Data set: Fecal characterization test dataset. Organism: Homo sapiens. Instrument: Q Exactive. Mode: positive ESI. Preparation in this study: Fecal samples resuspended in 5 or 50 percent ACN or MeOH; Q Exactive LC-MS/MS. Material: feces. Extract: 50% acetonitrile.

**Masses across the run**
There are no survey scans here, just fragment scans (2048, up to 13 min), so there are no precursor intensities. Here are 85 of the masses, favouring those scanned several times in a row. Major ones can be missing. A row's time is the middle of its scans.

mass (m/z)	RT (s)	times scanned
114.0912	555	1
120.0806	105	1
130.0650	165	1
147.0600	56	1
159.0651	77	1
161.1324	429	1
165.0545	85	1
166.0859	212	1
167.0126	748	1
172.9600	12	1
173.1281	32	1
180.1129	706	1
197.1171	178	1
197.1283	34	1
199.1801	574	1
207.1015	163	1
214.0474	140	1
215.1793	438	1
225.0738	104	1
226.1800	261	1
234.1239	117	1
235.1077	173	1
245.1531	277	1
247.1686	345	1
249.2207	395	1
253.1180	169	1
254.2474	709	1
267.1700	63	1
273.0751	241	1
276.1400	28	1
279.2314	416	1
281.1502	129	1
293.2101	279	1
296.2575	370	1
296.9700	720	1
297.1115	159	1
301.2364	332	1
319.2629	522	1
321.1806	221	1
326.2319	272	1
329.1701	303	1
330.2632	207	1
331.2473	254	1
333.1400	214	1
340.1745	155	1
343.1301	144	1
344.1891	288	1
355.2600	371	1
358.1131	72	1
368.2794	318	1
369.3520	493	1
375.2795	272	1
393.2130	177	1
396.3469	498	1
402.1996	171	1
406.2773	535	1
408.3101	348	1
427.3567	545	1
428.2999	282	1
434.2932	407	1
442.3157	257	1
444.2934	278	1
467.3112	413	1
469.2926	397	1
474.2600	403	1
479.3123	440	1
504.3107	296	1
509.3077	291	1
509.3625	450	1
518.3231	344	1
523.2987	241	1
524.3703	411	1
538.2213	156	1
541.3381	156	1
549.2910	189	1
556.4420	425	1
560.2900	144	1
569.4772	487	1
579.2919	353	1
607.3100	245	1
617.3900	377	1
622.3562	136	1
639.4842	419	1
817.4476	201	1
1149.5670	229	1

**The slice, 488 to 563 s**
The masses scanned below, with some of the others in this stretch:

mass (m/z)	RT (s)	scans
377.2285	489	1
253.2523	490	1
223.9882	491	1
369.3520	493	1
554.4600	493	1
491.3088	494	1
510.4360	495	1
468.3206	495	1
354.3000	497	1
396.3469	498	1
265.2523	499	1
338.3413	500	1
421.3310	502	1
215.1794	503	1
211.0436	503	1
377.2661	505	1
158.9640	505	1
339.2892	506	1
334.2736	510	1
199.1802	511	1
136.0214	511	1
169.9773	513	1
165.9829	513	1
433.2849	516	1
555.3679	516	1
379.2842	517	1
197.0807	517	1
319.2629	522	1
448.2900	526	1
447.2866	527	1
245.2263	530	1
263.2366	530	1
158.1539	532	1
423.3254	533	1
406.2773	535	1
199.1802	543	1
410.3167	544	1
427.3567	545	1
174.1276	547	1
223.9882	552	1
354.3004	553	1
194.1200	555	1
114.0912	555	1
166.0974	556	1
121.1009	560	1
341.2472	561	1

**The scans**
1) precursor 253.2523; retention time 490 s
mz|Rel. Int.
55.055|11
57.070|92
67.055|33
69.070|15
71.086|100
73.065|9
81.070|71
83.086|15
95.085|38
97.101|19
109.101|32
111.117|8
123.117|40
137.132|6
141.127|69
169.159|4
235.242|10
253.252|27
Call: Ion formula C17H33O+; adduct and structure open. Confidence 1.00. Likely class: Fatty Acyls.
Peak assignments: 55.055 C4H7+ | 57.070 C4H9+ | 67.055 C5H7+ | 69.070 C5H9+ | 71.086 C5H11+ | 73.065 C4H9O+ | 81.070 C6H9+ | 83.086 C6H11+ | 95.085 C7H11+ | 97.101 C7H13+ | 109.101 C8H13+ | 111.117 C8H15+ | 123.117 C9H15+ | 137.132 C10H17+ | 141.127 C9H17O+ | 169.159 C11H21O+ loss of C6H12 | 235.242 C17H31+ loss of H2O | 253.252 precursor

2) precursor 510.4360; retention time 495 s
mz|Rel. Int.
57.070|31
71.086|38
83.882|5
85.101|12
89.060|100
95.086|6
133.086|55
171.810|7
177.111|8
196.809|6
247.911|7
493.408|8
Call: [M+NH4]+ of C27H56O7; a weak lead is CCCCCCCCCCCCCCCOCCOCCOCCOCCOCCOCCO or something close to it. Confidence 0.64. Likely class: Organooxygen compounds.
Peak assignments: 57.070 C4H9+ | 71.086 C5H11+ | 85.101 C6H13+ | 95.086 C7H11+ | 493.408 C27H57O7+ loss of NH3

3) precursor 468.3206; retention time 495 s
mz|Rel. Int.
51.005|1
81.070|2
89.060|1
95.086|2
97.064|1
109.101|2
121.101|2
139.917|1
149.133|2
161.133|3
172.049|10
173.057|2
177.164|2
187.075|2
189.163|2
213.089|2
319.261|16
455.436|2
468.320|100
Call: Fragments with one fitting formula: 161.133 C12H17+, 149.133 C11H17+, 121.101 C9H13+, 109.101 C8H13+, 95.086 C7H11+, 89.060 C4H9O2+, 81.070 C6H9+. No confident formula. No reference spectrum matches.

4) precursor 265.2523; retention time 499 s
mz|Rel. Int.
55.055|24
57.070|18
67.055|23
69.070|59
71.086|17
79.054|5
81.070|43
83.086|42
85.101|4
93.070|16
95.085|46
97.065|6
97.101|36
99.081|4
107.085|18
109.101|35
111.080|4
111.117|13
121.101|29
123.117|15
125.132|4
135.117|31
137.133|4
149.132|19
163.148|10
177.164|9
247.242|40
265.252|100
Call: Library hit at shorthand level: FA 18:1 | C18H34O2 | [M+H-H2O]+. Compound class: fatty acid.
Peak assignments: 55.055 C4H7+ | 57.070 C4H9+ | 67.055 C5H7+ | 69.070 C5H9+ | 71.086 C5H11+ | 79.054 C6H7+ | 81.070 C6H9+ | 83.086 C6H11+ | 85.101 C6H13+ | 93.070 C7H9+ | 95.085 C7H11+ | 97.065 C6H9O+ | 97.101 C7H13+ | 99.081 C6H11O+ | 107.085 C8H11+ | 109.101 C8H13+ | 111.080 C7H11O+ | 111.117 C8H15+ | 121.101 C9H13+ | 123.117 C9H15+ | 125.132 C9H17+ | 135.117 C10H15+ | 137.133 C10H17+ | 149.132 C11H17+ | 163.148 C12H19+ | 177.164 C13H21+ loss of C5H12O | 247.242 C18H31+ loss of H2O | 265.252 precursor

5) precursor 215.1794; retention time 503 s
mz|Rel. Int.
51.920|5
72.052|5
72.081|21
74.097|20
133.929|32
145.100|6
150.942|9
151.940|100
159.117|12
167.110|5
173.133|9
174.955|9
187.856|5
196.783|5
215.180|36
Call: Ion formula probably C16H23+. This spectrum alone may not be enough to confirm it. Some main peaks are unassigned, so the spectrum may be mixed.

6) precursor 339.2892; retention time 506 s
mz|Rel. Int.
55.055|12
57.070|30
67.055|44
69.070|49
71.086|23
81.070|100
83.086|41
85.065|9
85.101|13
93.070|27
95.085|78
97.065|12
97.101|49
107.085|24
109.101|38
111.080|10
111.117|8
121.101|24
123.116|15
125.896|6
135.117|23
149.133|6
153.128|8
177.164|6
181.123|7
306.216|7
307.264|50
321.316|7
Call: Likely formula C21H40O4 ([M+H-H2O]+, ion C21H39O3+). Confidence 0.95. Likely class: Glycerolipids.
Peak assignments: 55.055 C4H7+ | 57.070 C4H9+ | 67.055 C5H7+ | 69.070 C5H9+ | 71.086 C5H11+ | 81.070 C6H9+ | 83.086 C6H11+ | 85.065 C5H9O+ | 85.101 C6H13+ | 93.070 C7H9+ | 95.085 C7H11+ | 97.065 C6H9O+ | 97.101 C7H13+ | 107.085 C8H11+ | 109.101 C8H13+ | 111.080 C7H11O+ | 111.117 C8H15+ | 121.101 C9H13+ | 123.116 C9H15+ | 135.117 C10H15+ | 149.133 C11H17+ | 153.128 C10H17O+ | 177.164 C13H21+ | 181.123 C11H17O2+ | 307.264 C20H35O2+ loss of CH4O

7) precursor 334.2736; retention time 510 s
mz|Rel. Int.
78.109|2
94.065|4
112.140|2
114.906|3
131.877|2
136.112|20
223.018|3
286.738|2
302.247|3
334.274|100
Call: Ion formula probably C21H36NO2+. This ion alone may not settle the call. Confidence 0.75.
Peak assignments: 94.065 C6H8N+ | 136.112 C9H14N+ | 302.247 C20H32NO+ loss of CH4O | 334.274 precursor

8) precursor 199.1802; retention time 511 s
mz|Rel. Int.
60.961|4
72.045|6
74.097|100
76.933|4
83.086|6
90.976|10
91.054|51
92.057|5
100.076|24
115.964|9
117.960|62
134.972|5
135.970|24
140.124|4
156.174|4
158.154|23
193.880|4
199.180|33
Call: Likely formula C11H22N2O ([M+H]+, ion C11H23N2O+). Confidence 0.94. Likely class: Organic carbonic acids and derivatives.
Peak assignments: 72.045 C3H6NO+ | 74.097 C4H12N+ | 83.086 C6H11+ | 91.054 C7H7+ | 100.076 C5H10NO+ loss of C6H13N | 156.174 C10H22N+ loss of HNCO | 158.154 C9H20NO+ loss of C2H3N | 199.180 precursor
Candidates for C11H22N2O [M+H]+, with the chance of each: 3-cyclohexyl-1,1-diethylurea, CCN(CC)C(=O)NC1CCCCC1: 0.38 | none of these: 0.62

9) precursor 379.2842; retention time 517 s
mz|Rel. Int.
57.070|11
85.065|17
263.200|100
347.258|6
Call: Likely formula C23H38O4 ([M+H]+, ion C23H39O4+). Confidence 0.73.
Peak assignments: 57.070 C4H9+ | 85.065 C5H9O+ | 263.200 C17H27O2+ | 347.258 C22H35O3+ loss of CH4O

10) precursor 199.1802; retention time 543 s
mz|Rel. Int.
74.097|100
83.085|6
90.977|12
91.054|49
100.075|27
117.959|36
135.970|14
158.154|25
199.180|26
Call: Likely formula C11H22N2O ([M+H]+, ion C11H23N2O+). Confidence 0.95. Likely class: Organic carbonic acids and derivatives.
Peak assignments: 74.097 C4H12N+ | 83.085 C6H11+ | 91.054 C7H7+ | 100.075 C5H10NO+ loss of C6H13N | 158.154 C9H20NO+ loss of C2H3N | 199.180 precursor
Candidates for C11H22N2O [M+H]+, with the chance of each: 3-cyclohexyl-1,1-diethylurea, CCN(CC)C(=O)NC1CCCCC1: 0.38 | none of these: 0.62

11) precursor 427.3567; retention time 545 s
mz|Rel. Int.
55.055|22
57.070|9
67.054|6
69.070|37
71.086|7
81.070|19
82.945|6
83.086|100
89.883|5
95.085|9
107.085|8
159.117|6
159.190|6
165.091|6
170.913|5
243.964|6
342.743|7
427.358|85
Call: Ion formula C29H47O2+; adduct and structure open. Confidence 1.00. Likely class: Steroids and steroid derivatives.
Peak assignments: 55.055 C4H7+ | 57.070 C4H9+ | 67.054 C5H7+ | 69.070 C5H9+ | 71.086 C5H11+ | 81.070 C6H9+ | 83.086 C6H11+ | 95.085 C7H11+ | 107.085 C8H11+ | 159.117 C12H15+ | 165.091 C10H13O2+ | 427.358 precursor

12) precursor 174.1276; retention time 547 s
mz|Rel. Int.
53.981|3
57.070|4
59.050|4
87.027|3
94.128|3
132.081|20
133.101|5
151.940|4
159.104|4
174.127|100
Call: Likely formula C12H15N ([M+H]+, ion C12H16N+). Confidence 0.97.
Peak assignments: 57.070 C4H9+ | 132.081 C9H10N+ loss of C3H6 | 133.101 C10H13+ loss of C2H3N | 159.104 C11H13N+• | 174.127 precursor
Candidates, with the chance of each: Pentedrone, CCCC(NC)C(=O)c1ccccc1 as [M+H-H2O]+: 0.13 | 6-methyl-7-propan-2-yl-3H-indole, Cc1ccc2c(c1C(C)C)N=CC2 as [M+H]+: 0.04 | none of these: 0.83

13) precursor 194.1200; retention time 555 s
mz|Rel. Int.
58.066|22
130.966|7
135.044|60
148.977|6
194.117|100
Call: Likely formula C11H15NO2 ([M+H]+, ion C11H16NO2+). Confidence 0.87.
Peak assignments: 58.066 C3H8N+ | 135.044 C8H7O2+ loss of C3H9N | 194.117 precursor
Candidates for C11H15NO2 [M+H]+, with the chance of each: Butyl 4-aminobenzoate, CCCCOC(=O)c1ccc(N)cc1: 0.28 | pentyl pyridine-4-carboxylate, CCCCCOC(=O)c1ccncc1: 0.04 | none of these: 0.68

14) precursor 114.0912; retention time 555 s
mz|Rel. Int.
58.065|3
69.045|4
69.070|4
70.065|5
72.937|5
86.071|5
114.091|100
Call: Likely formula C6H11NO ([M+H]+, ion C6H12NO+).

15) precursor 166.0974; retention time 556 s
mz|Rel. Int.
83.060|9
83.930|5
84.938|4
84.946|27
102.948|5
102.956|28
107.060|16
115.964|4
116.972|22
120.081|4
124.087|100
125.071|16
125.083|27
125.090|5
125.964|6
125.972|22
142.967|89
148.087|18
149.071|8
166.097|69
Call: Likely formula C8H11N3O ([M+H]+, ion C8H12N3O+).

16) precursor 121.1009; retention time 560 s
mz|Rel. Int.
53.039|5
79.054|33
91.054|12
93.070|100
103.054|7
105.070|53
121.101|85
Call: Ion formula C9H13+; adduct and structure open. Confidence 1.00.
Peak assignments: 53.039 C4H5+ loss of C5H8 | 79.054 C6H7+ loss of C3H6 | 91.054 C7H7+ loss of C2H6 | 93.070 C7H9+ loss of C2H4 | 105.070 C8H9+ loss of CH4 | 121.101 precursor

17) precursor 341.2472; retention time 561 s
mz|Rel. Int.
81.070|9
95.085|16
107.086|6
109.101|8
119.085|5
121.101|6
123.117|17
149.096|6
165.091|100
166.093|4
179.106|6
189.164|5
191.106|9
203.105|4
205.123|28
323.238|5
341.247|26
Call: Ion formula C23H33O2+; adduct and structure open. Confidence 0.98.
Peak assignments: 81.070 C6H9+ | 95.085 C7H11+ | 107.086 C8H11+ | 109.101 C8H13+ | 119.085 C9H11+ | 121.101 C9H13+ | 123.117 C9H15+ | 149.096 C10H13O+ | 165.091 C10H13O2+ | 179.106 C11H15O2+ | 189.164 C14H21+ | 191.106 C12H15O2+ | 205.123 C13H17O2+ | 323.238 C23H31O+ loss of H2O | 341.247 precursor

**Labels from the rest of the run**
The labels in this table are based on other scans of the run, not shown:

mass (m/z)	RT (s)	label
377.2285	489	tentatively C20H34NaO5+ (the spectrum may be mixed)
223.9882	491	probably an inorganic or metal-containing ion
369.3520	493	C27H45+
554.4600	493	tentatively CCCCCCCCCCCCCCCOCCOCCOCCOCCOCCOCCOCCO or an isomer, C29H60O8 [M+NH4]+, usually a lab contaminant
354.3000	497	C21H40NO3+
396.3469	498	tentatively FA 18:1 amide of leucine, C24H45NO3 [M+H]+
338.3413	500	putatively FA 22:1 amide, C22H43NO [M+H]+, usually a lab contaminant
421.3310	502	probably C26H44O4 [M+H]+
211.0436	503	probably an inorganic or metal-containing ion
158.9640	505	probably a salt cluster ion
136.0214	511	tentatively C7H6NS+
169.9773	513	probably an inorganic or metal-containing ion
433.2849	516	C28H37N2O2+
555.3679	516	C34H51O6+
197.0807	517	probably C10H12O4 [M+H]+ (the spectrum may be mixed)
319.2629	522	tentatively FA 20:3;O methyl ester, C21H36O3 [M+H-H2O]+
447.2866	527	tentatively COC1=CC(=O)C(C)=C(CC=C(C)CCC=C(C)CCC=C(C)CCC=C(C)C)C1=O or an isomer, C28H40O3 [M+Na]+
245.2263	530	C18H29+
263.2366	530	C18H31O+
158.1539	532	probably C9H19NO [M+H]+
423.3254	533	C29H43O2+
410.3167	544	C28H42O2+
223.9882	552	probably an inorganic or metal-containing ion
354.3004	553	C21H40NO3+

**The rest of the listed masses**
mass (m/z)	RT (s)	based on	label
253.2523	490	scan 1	C17H33O+
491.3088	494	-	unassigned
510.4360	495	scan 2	tentatively CCCCCCCCCCCCCCCOCCOCCOCCOCCOCCOCCO or an isomer, C27H56O7 [M+NH4]+, usually a lab contaminant
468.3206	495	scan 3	unassigned
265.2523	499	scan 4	putatively FA 18:1, C18H34O2 [M+H-H2O]+
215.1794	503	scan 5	tentatively C16H23+ (the spectrum may be mixed)
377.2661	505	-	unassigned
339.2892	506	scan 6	probably C21H40O4 [M+H-H2O]+
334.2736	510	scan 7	tentatively C21H36NO2+
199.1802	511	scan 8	probably C11H22N2O [M+H]+
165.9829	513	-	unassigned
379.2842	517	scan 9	probably C23H38O4 [M+H]+
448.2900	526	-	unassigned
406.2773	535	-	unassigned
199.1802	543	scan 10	probably C11H22N2O [M+H]+
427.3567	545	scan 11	C29H47O2+
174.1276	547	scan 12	probably C12H15N [M+H]+
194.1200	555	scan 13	probably C11H15NO2 [M+H]+
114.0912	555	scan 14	probably C6H11NO [M+H]+
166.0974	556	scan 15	probably C8H11N3O [M+H]+
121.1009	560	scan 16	C9H13+
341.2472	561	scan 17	C23H33O2+